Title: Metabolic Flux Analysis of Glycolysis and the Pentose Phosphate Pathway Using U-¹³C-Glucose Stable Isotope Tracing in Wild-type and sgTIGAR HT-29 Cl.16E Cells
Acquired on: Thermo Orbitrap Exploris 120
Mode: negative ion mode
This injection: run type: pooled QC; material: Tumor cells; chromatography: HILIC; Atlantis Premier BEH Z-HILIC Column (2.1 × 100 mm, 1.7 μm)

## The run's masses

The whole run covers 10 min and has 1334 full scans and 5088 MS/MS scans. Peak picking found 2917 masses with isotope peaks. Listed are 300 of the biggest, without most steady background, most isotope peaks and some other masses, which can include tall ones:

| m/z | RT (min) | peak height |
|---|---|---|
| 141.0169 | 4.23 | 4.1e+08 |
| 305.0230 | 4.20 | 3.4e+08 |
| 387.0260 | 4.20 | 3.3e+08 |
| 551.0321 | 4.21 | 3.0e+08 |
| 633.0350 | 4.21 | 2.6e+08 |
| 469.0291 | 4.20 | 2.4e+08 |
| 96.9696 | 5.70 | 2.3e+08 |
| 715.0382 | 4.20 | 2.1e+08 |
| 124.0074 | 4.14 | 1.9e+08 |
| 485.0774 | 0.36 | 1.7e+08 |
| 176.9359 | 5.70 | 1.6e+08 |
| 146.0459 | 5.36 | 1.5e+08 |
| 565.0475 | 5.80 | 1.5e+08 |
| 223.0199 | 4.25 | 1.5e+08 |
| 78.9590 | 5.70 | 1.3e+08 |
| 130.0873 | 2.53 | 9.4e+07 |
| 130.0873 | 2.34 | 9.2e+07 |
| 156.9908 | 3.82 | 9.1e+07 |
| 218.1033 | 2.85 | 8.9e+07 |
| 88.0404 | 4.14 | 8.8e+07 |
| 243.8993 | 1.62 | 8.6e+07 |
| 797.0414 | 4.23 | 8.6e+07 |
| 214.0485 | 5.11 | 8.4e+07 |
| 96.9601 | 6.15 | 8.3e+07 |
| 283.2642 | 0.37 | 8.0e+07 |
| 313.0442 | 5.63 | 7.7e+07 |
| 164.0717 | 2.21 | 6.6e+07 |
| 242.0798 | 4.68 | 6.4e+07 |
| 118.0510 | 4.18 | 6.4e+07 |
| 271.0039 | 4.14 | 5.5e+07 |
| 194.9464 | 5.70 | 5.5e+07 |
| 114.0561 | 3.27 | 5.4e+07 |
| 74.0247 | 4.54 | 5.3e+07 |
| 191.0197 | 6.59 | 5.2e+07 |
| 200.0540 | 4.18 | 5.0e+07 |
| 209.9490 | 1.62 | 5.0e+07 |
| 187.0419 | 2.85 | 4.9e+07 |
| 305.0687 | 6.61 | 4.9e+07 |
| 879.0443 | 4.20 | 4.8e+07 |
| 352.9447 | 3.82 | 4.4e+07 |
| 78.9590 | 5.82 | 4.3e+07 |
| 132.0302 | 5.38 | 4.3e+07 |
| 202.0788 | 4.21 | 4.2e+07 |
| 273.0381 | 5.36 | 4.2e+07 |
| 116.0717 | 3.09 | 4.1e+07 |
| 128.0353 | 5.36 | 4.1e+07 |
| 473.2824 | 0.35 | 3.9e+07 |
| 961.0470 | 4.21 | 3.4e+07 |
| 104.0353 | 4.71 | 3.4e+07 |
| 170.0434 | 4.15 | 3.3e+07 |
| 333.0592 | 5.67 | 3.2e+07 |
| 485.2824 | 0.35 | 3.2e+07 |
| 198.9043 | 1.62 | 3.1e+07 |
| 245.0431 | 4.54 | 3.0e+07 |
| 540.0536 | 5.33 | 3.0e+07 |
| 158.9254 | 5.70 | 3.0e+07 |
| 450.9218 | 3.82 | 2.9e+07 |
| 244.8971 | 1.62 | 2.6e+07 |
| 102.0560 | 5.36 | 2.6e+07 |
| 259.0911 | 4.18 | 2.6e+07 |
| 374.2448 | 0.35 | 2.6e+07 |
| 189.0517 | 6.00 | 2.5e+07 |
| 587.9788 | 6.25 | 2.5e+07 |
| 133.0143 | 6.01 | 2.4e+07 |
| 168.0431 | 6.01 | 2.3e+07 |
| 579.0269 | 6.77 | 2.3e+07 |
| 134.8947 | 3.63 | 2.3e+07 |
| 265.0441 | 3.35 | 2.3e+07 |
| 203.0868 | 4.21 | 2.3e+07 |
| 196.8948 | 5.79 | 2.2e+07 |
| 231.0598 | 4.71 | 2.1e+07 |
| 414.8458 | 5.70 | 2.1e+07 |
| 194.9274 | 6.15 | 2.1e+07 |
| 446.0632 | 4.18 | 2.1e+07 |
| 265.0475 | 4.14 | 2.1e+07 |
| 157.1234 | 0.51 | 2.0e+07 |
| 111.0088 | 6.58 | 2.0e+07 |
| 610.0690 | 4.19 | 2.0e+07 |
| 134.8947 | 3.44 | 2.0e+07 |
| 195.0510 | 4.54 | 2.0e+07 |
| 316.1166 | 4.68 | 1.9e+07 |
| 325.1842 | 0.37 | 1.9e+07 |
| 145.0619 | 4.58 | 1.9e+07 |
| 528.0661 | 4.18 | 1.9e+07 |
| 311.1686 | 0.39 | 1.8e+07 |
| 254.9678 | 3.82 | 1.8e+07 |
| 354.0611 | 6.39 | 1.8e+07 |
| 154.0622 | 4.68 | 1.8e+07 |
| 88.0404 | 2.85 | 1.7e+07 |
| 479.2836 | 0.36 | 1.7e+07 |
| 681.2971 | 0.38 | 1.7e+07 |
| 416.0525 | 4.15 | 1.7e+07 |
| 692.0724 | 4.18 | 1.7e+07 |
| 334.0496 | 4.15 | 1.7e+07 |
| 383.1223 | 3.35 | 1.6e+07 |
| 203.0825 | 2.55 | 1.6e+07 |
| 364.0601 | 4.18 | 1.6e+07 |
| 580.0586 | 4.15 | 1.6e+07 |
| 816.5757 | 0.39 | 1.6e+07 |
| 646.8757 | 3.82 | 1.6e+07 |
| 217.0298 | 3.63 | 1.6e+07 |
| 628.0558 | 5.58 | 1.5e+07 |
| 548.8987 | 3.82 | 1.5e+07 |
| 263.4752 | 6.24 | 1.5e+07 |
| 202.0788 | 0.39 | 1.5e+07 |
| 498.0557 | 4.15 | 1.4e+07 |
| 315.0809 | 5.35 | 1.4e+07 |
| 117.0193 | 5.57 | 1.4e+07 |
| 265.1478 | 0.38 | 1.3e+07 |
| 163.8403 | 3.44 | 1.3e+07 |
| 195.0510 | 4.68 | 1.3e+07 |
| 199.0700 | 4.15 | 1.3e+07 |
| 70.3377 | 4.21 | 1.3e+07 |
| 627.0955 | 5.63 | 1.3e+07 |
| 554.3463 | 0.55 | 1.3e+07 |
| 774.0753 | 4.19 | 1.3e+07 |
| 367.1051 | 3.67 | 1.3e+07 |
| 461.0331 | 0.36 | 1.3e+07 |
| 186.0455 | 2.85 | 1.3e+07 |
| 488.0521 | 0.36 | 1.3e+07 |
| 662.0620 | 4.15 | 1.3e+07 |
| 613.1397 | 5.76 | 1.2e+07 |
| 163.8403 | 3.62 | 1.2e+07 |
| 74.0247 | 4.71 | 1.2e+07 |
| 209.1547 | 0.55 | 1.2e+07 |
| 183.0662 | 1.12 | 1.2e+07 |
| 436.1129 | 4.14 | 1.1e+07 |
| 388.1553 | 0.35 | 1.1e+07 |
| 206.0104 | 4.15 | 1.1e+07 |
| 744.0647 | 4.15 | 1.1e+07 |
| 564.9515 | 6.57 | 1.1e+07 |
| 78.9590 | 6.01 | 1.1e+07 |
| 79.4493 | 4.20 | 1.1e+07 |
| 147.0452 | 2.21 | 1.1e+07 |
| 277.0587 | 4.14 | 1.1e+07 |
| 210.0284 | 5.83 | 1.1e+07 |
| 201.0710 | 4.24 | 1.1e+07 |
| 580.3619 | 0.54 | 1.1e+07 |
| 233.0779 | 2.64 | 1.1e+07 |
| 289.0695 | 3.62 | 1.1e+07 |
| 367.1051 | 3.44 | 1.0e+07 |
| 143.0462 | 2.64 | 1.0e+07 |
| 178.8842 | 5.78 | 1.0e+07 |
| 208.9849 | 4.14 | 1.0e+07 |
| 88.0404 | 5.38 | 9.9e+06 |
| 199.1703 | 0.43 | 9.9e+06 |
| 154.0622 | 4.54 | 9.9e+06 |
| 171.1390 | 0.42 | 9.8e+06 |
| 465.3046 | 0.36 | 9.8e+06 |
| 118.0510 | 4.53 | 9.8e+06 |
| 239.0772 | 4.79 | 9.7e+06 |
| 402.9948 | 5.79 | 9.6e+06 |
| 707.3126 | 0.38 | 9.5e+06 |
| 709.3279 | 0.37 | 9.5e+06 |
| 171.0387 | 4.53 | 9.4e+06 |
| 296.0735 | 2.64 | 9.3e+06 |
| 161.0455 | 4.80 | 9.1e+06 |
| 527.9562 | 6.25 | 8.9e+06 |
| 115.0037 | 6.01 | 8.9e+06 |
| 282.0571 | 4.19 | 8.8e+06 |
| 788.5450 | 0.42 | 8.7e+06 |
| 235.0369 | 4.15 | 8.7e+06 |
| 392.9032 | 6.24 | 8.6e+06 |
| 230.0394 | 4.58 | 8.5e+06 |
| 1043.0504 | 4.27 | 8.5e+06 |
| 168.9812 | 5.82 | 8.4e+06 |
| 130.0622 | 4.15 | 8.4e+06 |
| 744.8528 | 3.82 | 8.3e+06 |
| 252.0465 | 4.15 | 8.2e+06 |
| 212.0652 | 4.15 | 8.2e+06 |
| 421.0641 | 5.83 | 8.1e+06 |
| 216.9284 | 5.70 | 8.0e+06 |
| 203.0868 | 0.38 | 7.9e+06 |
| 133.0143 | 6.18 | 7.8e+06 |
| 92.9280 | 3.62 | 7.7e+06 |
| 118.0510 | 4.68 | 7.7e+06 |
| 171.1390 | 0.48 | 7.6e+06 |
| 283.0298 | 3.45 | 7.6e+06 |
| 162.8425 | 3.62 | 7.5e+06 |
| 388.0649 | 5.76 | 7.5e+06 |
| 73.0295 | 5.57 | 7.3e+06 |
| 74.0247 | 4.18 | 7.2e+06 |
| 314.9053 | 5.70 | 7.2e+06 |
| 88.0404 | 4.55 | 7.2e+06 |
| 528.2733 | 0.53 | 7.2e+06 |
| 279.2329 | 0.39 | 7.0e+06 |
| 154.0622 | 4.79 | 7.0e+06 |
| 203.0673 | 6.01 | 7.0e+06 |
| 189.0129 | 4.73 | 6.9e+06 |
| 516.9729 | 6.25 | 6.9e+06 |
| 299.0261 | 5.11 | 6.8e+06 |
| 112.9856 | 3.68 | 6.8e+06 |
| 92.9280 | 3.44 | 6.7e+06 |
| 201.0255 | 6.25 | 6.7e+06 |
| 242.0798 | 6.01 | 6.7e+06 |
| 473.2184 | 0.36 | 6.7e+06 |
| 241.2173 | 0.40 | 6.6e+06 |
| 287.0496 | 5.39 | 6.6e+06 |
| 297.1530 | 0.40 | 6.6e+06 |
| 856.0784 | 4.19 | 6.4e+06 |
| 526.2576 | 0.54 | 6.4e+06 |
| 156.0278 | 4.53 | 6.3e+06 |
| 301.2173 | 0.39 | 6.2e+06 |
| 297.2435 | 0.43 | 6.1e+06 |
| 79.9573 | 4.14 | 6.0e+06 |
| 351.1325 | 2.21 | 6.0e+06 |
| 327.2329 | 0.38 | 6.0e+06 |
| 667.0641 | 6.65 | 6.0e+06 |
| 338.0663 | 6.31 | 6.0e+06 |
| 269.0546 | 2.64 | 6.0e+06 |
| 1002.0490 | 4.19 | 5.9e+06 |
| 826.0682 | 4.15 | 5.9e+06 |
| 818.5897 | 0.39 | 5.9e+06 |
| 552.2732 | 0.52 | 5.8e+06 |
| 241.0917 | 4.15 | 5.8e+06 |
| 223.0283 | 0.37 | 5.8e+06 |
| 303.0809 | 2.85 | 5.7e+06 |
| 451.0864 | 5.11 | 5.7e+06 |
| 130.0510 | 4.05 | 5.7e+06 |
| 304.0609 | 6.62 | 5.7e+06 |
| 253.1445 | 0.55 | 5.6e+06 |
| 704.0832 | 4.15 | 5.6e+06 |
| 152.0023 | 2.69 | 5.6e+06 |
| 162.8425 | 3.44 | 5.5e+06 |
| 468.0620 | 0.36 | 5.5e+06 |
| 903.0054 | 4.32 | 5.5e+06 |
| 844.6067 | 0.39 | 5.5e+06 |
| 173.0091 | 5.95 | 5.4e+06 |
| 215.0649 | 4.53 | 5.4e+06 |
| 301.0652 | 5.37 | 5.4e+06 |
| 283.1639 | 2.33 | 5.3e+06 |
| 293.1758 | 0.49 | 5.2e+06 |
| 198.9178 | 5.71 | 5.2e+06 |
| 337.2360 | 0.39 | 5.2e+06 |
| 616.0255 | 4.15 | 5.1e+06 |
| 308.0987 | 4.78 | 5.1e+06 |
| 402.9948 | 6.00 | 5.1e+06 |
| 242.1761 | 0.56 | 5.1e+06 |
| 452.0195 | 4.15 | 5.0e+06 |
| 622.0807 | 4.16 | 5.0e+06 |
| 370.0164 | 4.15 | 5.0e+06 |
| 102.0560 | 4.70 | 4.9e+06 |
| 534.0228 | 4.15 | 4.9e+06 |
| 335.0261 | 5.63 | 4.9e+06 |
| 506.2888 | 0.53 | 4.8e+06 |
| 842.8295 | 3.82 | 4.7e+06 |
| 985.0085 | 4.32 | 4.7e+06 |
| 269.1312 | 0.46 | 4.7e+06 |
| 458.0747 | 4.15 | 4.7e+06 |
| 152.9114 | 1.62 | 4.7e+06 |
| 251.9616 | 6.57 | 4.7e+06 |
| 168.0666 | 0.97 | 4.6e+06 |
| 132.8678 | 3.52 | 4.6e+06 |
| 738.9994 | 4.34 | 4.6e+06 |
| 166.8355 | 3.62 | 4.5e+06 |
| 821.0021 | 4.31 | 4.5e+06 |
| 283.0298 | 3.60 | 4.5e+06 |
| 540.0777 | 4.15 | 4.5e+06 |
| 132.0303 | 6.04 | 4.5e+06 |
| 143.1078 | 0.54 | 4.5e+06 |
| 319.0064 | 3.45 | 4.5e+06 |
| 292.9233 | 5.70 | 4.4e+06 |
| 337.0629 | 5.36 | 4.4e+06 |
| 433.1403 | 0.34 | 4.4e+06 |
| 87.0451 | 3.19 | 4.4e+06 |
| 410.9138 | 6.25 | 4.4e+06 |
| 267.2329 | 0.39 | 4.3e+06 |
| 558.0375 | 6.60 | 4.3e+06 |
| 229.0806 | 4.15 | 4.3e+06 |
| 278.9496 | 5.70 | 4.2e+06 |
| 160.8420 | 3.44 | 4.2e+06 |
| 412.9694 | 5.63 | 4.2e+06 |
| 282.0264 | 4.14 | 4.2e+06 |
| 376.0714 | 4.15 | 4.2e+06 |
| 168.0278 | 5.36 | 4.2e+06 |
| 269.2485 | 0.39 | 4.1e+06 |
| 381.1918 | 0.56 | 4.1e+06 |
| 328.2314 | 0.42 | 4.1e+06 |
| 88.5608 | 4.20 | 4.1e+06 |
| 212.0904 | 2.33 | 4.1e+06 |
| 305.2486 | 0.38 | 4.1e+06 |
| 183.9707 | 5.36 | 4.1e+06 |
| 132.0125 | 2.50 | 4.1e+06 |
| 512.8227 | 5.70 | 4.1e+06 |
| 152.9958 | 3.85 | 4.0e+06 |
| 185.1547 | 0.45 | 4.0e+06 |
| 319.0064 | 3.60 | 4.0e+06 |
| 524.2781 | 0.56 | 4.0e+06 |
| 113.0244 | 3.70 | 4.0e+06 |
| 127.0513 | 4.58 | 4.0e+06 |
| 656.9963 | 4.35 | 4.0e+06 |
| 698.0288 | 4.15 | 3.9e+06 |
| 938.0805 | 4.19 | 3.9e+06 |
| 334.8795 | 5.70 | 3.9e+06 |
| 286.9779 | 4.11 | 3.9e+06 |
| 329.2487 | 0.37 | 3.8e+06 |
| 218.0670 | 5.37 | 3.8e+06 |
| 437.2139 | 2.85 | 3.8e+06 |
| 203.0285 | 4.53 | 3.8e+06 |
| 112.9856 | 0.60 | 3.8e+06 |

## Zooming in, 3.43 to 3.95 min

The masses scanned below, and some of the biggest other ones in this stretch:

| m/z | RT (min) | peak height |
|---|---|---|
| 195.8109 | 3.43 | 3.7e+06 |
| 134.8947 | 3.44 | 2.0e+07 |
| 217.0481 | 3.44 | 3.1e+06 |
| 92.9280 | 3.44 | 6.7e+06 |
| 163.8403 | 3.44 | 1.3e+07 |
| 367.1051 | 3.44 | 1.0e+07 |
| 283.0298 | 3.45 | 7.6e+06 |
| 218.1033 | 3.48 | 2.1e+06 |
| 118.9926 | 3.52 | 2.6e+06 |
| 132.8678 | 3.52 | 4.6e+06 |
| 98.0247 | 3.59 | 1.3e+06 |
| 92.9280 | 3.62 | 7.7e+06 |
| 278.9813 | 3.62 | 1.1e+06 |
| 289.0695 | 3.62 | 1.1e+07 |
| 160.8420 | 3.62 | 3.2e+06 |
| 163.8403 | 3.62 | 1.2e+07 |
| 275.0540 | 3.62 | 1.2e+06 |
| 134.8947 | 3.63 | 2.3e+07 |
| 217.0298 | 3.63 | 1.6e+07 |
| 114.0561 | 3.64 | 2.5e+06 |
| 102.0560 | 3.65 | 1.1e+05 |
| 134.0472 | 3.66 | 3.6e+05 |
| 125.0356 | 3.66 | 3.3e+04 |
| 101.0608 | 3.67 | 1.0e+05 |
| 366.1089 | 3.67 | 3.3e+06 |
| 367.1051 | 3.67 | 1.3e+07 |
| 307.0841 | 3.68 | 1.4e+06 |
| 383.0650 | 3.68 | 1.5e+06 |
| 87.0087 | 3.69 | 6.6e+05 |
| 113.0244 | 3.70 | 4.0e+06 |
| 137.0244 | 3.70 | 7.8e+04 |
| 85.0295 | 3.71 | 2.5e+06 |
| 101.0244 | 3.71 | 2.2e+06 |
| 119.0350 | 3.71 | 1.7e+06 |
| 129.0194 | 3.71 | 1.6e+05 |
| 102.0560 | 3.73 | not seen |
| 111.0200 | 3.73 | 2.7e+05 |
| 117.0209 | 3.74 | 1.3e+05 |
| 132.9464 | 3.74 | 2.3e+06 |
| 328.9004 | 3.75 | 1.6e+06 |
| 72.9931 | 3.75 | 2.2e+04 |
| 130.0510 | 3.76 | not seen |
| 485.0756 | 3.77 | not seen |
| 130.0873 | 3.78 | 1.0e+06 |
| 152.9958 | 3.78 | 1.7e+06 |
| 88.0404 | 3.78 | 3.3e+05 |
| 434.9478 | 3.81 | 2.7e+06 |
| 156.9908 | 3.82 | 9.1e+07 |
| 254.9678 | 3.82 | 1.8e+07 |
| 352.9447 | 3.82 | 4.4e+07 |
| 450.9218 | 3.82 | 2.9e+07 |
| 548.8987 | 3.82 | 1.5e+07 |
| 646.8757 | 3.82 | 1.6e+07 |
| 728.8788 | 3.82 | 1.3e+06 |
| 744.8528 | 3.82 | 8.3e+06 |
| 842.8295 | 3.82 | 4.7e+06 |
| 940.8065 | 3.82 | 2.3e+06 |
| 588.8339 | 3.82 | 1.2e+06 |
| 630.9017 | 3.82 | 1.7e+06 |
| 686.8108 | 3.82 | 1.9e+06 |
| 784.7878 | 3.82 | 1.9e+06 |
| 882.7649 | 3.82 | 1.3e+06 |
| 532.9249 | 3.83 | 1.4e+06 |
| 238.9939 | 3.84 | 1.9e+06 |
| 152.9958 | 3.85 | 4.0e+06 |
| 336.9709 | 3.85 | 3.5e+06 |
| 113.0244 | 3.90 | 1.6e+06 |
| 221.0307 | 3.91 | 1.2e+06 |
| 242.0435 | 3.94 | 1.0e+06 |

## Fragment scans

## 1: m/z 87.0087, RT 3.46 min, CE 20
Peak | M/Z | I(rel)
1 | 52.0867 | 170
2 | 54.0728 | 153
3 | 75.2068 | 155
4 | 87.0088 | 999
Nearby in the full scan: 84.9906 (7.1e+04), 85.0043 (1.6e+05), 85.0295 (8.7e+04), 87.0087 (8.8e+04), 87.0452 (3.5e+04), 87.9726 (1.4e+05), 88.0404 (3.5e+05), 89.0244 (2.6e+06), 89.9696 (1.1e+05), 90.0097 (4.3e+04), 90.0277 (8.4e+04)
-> Ion formula probably C3H3O3-. This ion alone may not settle the call.

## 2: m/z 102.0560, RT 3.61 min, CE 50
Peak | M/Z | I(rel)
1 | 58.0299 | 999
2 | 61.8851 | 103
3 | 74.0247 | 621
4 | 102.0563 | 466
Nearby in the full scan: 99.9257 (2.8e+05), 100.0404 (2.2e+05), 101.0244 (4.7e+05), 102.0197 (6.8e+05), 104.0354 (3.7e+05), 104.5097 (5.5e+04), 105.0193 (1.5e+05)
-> Fragments: 74.0247 C2H4NO2-, 58.0299 C2H4NO-. C4H8NO2-; most likely C4H9NO2 as [M-H]-. No structure assigned.
Structure candidates for C4H9NO2 [M-H]-, most likely first: N-Ethylglycine, CCNCC(=O)O, p=0.34; N-(2-Hydroxyethyl)acetamide, CC(=O)NCCO, p=0.08; none of these, p=0.58

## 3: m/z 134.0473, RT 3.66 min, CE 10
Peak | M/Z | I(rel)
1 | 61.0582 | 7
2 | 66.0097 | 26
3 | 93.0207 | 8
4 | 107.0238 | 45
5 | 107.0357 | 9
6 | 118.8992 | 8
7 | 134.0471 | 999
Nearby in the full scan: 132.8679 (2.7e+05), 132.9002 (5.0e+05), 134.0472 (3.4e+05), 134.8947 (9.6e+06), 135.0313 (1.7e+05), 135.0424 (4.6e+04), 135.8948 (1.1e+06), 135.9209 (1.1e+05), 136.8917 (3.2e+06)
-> The ion is C5H4N5-.

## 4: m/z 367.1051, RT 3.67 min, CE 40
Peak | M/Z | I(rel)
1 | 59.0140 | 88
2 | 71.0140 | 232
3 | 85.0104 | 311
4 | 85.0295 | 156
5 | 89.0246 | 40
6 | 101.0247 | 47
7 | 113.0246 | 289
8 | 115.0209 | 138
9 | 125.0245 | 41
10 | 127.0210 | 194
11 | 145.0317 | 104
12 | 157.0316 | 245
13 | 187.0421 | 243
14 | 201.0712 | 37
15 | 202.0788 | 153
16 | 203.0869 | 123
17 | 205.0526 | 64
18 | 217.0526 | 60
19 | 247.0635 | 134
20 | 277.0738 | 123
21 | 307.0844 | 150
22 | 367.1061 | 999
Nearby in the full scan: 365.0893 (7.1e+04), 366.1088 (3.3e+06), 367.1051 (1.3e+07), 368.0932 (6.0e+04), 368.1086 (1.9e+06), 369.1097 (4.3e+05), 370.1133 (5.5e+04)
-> Mass differences fit C2H4O2 to 307.0844, C6H10O5 to 205.0526, C6H12O6 to 187.0421. Fragments with one fitting formula: 113.0246 C5H5O3-, 101.0247 C4H5O3-, 85.0295 C4H5O2-, 71.0140 C3H3O2-, 59.0140 C2H3O2-. Commonly read as 113.0246 (hexuronic acid or hexose fragment), though other structures fit.

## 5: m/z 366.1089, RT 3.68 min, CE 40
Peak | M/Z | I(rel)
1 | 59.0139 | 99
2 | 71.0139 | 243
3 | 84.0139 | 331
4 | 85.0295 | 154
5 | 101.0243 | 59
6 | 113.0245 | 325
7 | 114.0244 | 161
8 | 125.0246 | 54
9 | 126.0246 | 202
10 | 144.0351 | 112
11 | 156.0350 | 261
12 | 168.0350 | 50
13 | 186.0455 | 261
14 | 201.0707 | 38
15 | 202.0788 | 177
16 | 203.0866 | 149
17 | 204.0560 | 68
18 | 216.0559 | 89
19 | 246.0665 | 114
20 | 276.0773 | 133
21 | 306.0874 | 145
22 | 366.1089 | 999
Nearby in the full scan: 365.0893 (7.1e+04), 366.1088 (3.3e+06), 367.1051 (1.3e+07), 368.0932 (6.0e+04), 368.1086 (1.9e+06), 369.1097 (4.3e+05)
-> Mass differences fit C2H4O2 to 306.0874, C6H10O5 to 204.0560, C6H12O6 to 186.0455. Fragments with one fitting formula: 113.0245 C5H5O3-, 101.0243 C4H5O3-, 85.0295 C4H5O2-, 71.0139 C3H3O2-, 59.0139 C2H3O2-. Commonly read as 113.0245 (hexuronic acid or hexose fragment), though other structures fit.

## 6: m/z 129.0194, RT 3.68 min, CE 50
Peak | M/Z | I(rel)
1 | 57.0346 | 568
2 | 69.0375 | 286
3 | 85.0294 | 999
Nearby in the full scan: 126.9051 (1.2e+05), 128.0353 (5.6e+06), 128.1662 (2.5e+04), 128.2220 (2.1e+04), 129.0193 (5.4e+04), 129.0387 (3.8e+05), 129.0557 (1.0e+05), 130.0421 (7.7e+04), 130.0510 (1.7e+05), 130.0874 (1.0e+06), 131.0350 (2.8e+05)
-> The ion is C5H5O4-.

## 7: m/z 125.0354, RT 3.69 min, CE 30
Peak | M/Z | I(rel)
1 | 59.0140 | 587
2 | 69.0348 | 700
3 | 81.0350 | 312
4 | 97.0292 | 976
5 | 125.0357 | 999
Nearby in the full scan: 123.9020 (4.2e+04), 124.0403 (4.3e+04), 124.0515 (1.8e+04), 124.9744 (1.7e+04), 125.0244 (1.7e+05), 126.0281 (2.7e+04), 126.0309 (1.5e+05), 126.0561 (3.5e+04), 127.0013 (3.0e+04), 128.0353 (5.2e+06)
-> Peaks explained: 69.0348 C4H5O-, 59.0140 C2H3O2-. C5H5N2O2-; most likely C5H6N2O2 as [M-H]-. No structure assigned. The spectrum may be mixed.
Structure candidates for C5H6N2O2 [M-H]-, most likely first: Thymine, Cc1cnc(O)nc1O, p=0.17; none of these, p=0.83

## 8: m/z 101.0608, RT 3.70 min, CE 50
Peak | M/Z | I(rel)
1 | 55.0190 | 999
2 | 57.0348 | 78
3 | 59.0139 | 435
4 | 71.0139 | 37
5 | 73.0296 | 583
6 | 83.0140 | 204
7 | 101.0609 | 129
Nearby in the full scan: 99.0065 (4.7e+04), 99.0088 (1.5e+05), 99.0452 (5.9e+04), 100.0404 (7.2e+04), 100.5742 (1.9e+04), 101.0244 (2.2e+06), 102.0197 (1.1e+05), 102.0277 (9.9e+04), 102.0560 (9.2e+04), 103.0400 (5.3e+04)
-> C5H9O2-; most likely C5H10O2 as [M-H]-. No structure assigned.
Structure candidates for C5H10O2 [M-H]-, most likely first: Ethyl propionate, CCOC(=O)CC, p=0.29; 2-methylbutanoate, CCC(C)C(=O)O, p=0.04; none of these, p=0.67

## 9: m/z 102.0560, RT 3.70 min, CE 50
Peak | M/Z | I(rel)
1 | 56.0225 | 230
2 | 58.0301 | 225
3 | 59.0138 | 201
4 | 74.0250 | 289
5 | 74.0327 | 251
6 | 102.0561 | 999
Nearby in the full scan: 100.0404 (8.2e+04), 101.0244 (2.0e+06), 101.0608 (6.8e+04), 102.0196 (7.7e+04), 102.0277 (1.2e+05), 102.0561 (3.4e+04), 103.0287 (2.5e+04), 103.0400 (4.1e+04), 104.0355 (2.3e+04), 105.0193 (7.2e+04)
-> C4H8NO2-; most likely C4H9NO2 as [M-H]-. No structure assigned.
Structure candidates for C4H9NO2 [M-H]-, most likely first: N-Ethylglycine, CCNCC(=O)O, p=0.41; none of these, p=0.59

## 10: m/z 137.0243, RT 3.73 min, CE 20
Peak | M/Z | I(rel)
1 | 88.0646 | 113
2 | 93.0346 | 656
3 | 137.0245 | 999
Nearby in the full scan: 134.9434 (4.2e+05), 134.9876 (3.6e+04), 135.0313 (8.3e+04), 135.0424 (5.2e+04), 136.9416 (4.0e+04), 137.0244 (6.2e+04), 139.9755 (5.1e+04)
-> Tentatively Salicylic acid, O=C(O)c1ccccc1O (C7H6O3, [M-H]-). A better scan would help confirm this.
Structure candidates for C7H6O3 [M-H]-, most likely first: Salicylic acid, O=C(O)c1ccccc1O, p=0.52; 4-Hydroxybenzoic acid, O=C(O)c1ccc(O)cc1, p=0.12; 3-hydroxybenzoic acid, O=C(O)c1cccc(O)c1, p=0.11; none of these, p=0.25

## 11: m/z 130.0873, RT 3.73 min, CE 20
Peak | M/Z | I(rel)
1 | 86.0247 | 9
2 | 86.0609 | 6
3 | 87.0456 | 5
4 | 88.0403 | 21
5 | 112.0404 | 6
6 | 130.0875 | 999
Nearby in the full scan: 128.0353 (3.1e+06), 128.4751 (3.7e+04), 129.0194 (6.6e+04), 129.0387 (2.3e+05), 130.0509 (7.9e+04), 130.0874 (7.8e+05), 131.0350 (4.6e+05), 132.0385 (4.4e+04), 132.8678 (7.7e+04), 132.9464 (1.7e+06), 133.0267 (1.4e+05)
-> C6H12NO2-; most likely C6H13NO2 as [M-H]-. No structure assigned.

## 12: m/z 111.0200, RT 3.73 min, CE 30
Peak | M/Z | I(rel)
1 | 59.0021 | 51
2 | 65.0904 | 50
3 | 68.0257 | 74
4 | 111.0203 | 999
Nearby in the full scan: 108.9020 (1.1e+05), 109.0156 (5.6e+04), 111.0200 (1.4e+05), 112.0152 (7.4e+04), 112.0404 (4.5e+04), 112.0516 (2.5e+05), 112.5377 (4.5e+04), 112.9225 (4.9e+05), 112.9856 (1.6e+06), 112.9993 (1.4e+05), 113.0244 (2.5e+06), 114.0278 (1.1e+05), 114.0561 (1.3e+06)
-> Ion formula probably C4H3N2O2-. A better scan would help confirm this.

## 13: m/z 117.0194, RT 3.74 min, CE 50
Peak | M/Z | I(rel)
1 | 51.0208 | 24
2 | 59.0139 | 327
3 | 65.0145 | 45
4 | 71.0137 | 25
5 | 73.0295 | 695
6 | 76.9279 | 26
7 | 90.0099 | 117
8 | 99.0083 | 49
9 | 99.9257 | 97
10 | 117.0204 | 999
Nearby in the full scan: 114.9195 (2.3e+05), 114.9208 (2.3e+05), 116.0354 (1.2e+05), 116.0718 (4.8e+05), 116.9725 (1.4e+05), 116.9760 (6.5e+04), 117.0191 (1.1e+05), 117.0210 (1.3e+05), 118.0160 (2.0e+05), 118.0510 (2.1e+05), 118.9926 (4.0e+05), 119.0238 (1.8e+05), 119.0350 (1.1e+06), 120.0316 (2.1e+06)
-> The ion is C4H5O4-.

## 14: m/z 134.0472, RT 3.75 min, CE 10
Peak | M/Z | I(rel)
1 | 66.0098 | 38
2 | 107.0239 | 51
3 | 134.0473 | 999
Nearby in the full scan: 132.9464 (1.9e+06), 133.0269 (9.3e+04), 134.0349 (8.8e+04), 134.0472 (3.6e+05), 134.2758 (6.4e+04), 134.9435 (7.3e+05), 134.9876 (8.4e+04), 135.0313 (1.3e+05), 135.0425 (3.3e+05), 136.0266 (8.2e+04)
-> The ion is C5H4N5-.

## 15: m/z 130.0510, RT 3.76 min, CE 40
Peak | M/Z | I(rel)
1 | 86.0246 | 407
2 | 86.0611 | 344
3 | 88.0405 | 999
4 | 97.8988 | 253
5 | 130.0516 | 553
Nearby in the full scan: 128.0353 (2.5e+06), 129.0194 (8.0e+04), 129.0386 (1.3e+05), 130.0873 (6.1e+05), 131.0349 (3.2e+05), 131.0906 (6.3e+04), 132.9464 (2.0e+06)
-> The ion is C5H8NO3-. Likely class: Carboxylic acids and derivatives.

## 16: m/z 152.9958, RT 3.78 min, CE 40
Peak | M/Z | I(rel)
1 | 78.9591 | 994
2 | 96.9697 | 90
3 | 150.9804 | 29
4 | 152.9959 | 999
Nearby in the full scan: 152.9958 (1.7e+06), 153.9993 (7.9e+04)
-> Likely inorganic or metal-containing ion.

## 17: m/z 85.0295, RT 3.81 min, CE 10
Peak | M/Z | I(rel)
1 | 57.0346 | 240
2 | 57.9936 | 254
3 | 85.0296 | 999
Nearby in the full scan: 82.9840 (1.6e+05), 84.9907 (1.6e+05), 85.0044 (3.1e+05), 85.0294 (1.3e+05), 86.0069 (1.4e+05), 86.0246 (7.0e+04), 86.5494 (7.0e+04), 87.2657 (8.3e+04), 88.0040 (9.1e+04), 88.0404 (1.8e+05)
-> C4H5O2-; most likely C4H6O2 as [M-H]-. No structure assigned. The spectrum may be mixed.

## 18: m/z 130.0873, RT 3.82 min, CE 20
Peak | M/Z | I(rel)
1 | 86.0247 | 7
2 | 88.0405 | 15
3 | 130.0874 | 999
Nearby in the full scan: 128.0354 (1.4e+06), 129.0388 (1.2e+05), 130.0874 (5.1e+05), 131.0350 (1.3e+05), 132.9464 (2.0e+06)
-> C6H12NO2-; most likely C6H13NO2 as [M-H]-. No structure assigned.

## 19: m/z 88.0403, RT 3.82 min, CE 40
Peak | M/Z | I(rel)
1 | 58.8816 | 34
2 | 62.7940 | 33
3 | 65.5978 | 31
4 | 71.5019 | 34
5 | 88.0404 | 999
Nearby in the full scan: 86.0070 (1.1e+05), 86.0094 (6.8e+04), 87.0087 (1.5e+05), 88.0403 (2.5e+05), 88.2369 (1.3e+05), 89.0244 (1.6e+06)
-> Ion formula probably C3H6NO2-. May be an in-source fragment.

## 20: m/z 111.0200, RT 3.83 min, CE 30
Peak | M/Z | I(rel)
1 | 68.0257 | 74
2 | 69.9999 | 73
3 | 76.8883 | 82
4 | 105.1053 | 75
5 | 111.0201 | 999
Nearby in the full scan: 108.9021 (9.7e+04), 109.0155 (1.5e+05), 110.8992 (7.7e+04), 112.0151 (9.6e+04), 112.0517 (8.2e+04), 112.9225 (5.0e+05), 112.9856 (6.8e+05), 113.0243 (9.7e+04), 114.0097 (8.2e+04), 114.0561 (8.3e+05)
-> C4H3N2O2-; most likely C4H4N2O2 as [M-H]-. No structure assigned.

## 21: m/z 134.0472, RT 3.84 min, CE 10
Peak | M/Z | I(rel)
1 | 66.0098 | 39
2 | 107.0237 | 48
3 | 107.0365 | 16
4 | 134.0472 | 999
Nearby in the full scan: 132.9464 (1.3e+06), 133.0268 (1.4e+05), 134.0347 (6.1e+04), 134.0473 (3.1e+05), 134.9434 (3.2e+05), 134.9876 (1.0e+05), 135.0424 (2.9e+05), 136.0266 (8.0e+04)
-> The ion is C5H4N5-.

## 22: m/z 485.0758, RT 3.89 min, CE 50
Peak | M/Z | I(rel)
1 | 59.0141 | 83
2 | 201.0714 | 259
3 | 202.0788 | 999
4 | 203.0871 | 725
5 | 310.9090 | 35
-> Level 4: C20H22O12S | [M-H]-.

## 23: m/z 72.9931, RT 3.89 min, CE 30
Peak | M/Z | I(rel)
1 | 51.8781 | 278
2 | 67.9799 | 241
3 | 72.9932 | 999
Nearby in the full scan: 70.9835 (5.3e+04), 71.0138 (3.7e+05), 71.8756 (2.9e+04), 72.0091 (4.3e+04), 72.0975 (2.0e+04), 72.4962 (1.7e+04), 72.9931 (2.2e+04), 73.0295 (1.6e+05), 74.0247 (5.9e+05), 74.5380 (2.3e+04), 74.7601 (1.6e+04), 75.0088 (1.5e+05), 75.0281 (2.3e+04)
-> The ion is C2HO3-. This ion alone may not settle the call. The spectrum may be mixed.

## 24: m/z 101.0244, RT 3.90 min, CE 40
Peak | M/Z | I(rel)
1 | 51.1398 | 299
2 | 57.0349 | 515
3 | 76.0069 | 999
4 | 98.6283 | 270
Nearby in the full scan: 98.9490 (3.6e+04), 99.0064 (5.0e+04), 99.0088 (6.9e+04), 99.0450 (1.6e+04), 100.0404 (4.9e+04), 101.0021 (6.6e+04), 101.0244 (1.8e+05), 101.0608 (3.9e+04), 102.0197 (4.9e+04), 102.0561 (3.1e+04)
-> The ion is C4H5O3-. A better scan would help confirm this. Some main peaks are unassigned, so the spectrum may be mixed.

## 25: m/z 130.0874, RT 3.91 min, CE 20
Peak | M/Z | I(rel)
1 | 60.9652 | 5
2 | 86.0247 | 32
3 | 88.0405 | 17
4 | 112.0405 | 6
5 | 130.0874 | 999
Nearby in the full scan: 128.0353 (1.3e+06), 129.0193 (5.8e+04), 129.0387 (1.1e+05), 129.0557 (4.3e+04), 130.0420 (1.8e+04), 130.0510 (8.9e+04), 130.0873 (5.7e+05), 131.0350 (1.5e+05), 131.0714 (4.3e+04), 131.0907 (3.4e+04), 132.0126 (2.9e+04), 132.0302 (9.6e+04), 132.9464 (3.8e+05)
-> Fragments: 88.0405 C3H6NO2-, 86.0247 C3H4NO2-. C6H12NO2-; most likely C6H13NO2 as [M-H]-. No structure assigned.

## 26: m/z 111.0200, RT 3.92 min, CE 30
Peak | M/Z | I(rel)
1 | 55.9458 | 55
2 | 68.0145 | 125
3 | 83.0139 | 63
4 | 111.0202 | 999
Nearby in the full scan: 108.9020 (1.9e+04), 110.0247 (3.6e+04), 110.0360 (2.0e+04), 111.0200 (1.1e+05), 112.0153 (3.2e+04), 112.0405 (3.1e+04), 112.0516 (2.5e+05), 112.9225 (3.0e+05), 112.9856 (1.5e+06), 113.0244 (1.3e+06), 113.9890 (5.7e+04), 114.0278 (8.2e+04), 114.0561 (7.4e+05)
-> C4H3N2O2-; most likely C4H4N2O2 as [M-H]-. No structure assigned.

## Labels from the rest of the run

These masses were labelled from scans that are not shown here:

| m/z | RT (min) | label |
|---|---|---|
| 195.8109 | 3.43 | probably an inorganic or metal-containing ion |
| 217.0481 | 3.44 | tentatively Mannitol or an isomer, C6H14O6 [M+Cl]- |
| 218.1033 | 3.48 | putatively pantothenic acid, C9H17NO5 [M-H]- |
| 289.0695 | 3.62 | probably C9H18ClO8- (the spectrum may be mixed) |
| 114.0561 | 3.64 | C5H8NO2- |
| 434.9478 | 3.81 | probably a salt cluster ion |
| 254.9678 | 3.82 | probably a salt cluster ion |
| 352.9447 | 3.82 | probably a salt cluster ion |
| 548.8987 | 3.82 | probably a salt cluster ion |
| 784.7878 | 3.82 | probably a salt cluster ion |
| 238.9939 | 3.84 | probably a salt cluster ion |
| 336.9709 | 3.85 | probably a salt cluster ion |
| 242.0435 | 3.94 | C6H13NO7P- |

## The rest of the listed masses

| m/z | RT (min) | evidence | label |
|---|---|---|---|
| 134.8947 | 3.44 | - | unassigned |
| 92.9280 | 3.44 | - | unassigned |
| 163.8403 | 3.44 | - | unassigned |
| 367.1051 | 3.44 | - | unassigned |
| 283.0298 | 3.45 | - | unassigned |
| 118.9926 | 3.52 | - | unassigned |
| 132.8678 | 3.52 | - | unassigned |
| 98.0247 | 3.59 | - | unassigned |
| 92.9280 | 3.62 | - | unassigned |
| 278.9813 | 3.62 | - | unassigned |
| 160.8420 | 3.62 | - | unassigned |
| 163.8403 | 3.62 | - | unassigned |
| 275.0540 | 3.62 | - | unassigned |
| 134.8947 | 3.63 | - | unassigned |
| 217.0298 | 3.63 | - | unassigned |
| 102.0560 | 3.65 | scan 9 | probably C4H9NO2 [M-H]- |
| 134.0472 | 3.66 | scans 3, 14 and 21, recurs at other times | C5H4N5- (perhaps background, or a peak's tail) |
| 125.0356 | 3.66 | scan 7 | probably C5H6N2O2 [M-H]- (the spectrum may be mixed) |
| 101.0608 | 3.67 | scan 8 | probably C5H10O2 [M-H]- |
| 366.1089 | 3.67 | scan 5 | unassigned |
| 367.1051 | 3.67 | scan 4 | unassigned |
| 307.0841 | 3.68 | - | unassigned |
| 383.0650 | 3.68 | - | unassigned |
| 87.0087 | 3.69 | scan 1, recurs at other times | tentatively C3H3O3- (perhaps background, or a peak's tail) |
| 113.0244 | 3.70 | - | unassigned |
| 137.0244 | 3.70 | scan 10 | tentatively Salicylic acid, C7H6O3 [M-H]- |
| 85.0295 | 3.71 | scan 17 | probably C4H6O2 [M-H]- (the spectrum may be mixed) |
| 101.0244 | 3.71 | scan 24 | probably C4H5O3- (the spectrum may be mixed) |
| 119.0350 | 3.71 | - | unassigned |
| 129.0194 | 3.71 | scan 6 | C5H5O4- |
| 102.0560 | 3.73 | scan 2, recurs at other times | probably C4H9NO2 [M-H]- (not in the survey scan, so doubtful) (perhaps background, or a peak's tail) |
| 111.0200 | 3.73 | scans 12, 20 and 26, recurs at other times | probably C4H4N2O2 [M-H]- (perhaps background, or a peak's tail) |
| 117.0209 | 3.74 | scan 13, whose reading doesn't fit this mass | unassigned |
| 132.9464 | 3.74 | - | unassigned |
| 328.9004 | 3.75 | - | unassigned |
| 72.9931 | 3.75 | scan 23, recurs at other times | probably C2HO3- (the spectrum may be mixed) (perhaps background, or a peak's tail) |
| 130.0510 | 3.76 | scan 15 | C5H8NO3- (not in the survey scan, so doubtful) |
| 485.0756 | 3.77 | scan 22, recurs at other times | probably C20H22O12S [M-H]- (not in the survey scan, so doubtful) (perhaps background, or a peak's tail) |
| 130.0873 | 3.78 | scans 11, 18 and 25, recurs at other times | probably C6H13NO2 [M-H]- (perhaps background, or a peak's tail) |
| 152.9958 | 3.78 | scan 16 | probably an inorganic or metal-containing ion |
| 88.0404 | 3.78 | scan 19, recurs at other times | tentatively C3H6NO2- (perhaps background, or a peak's tail) |
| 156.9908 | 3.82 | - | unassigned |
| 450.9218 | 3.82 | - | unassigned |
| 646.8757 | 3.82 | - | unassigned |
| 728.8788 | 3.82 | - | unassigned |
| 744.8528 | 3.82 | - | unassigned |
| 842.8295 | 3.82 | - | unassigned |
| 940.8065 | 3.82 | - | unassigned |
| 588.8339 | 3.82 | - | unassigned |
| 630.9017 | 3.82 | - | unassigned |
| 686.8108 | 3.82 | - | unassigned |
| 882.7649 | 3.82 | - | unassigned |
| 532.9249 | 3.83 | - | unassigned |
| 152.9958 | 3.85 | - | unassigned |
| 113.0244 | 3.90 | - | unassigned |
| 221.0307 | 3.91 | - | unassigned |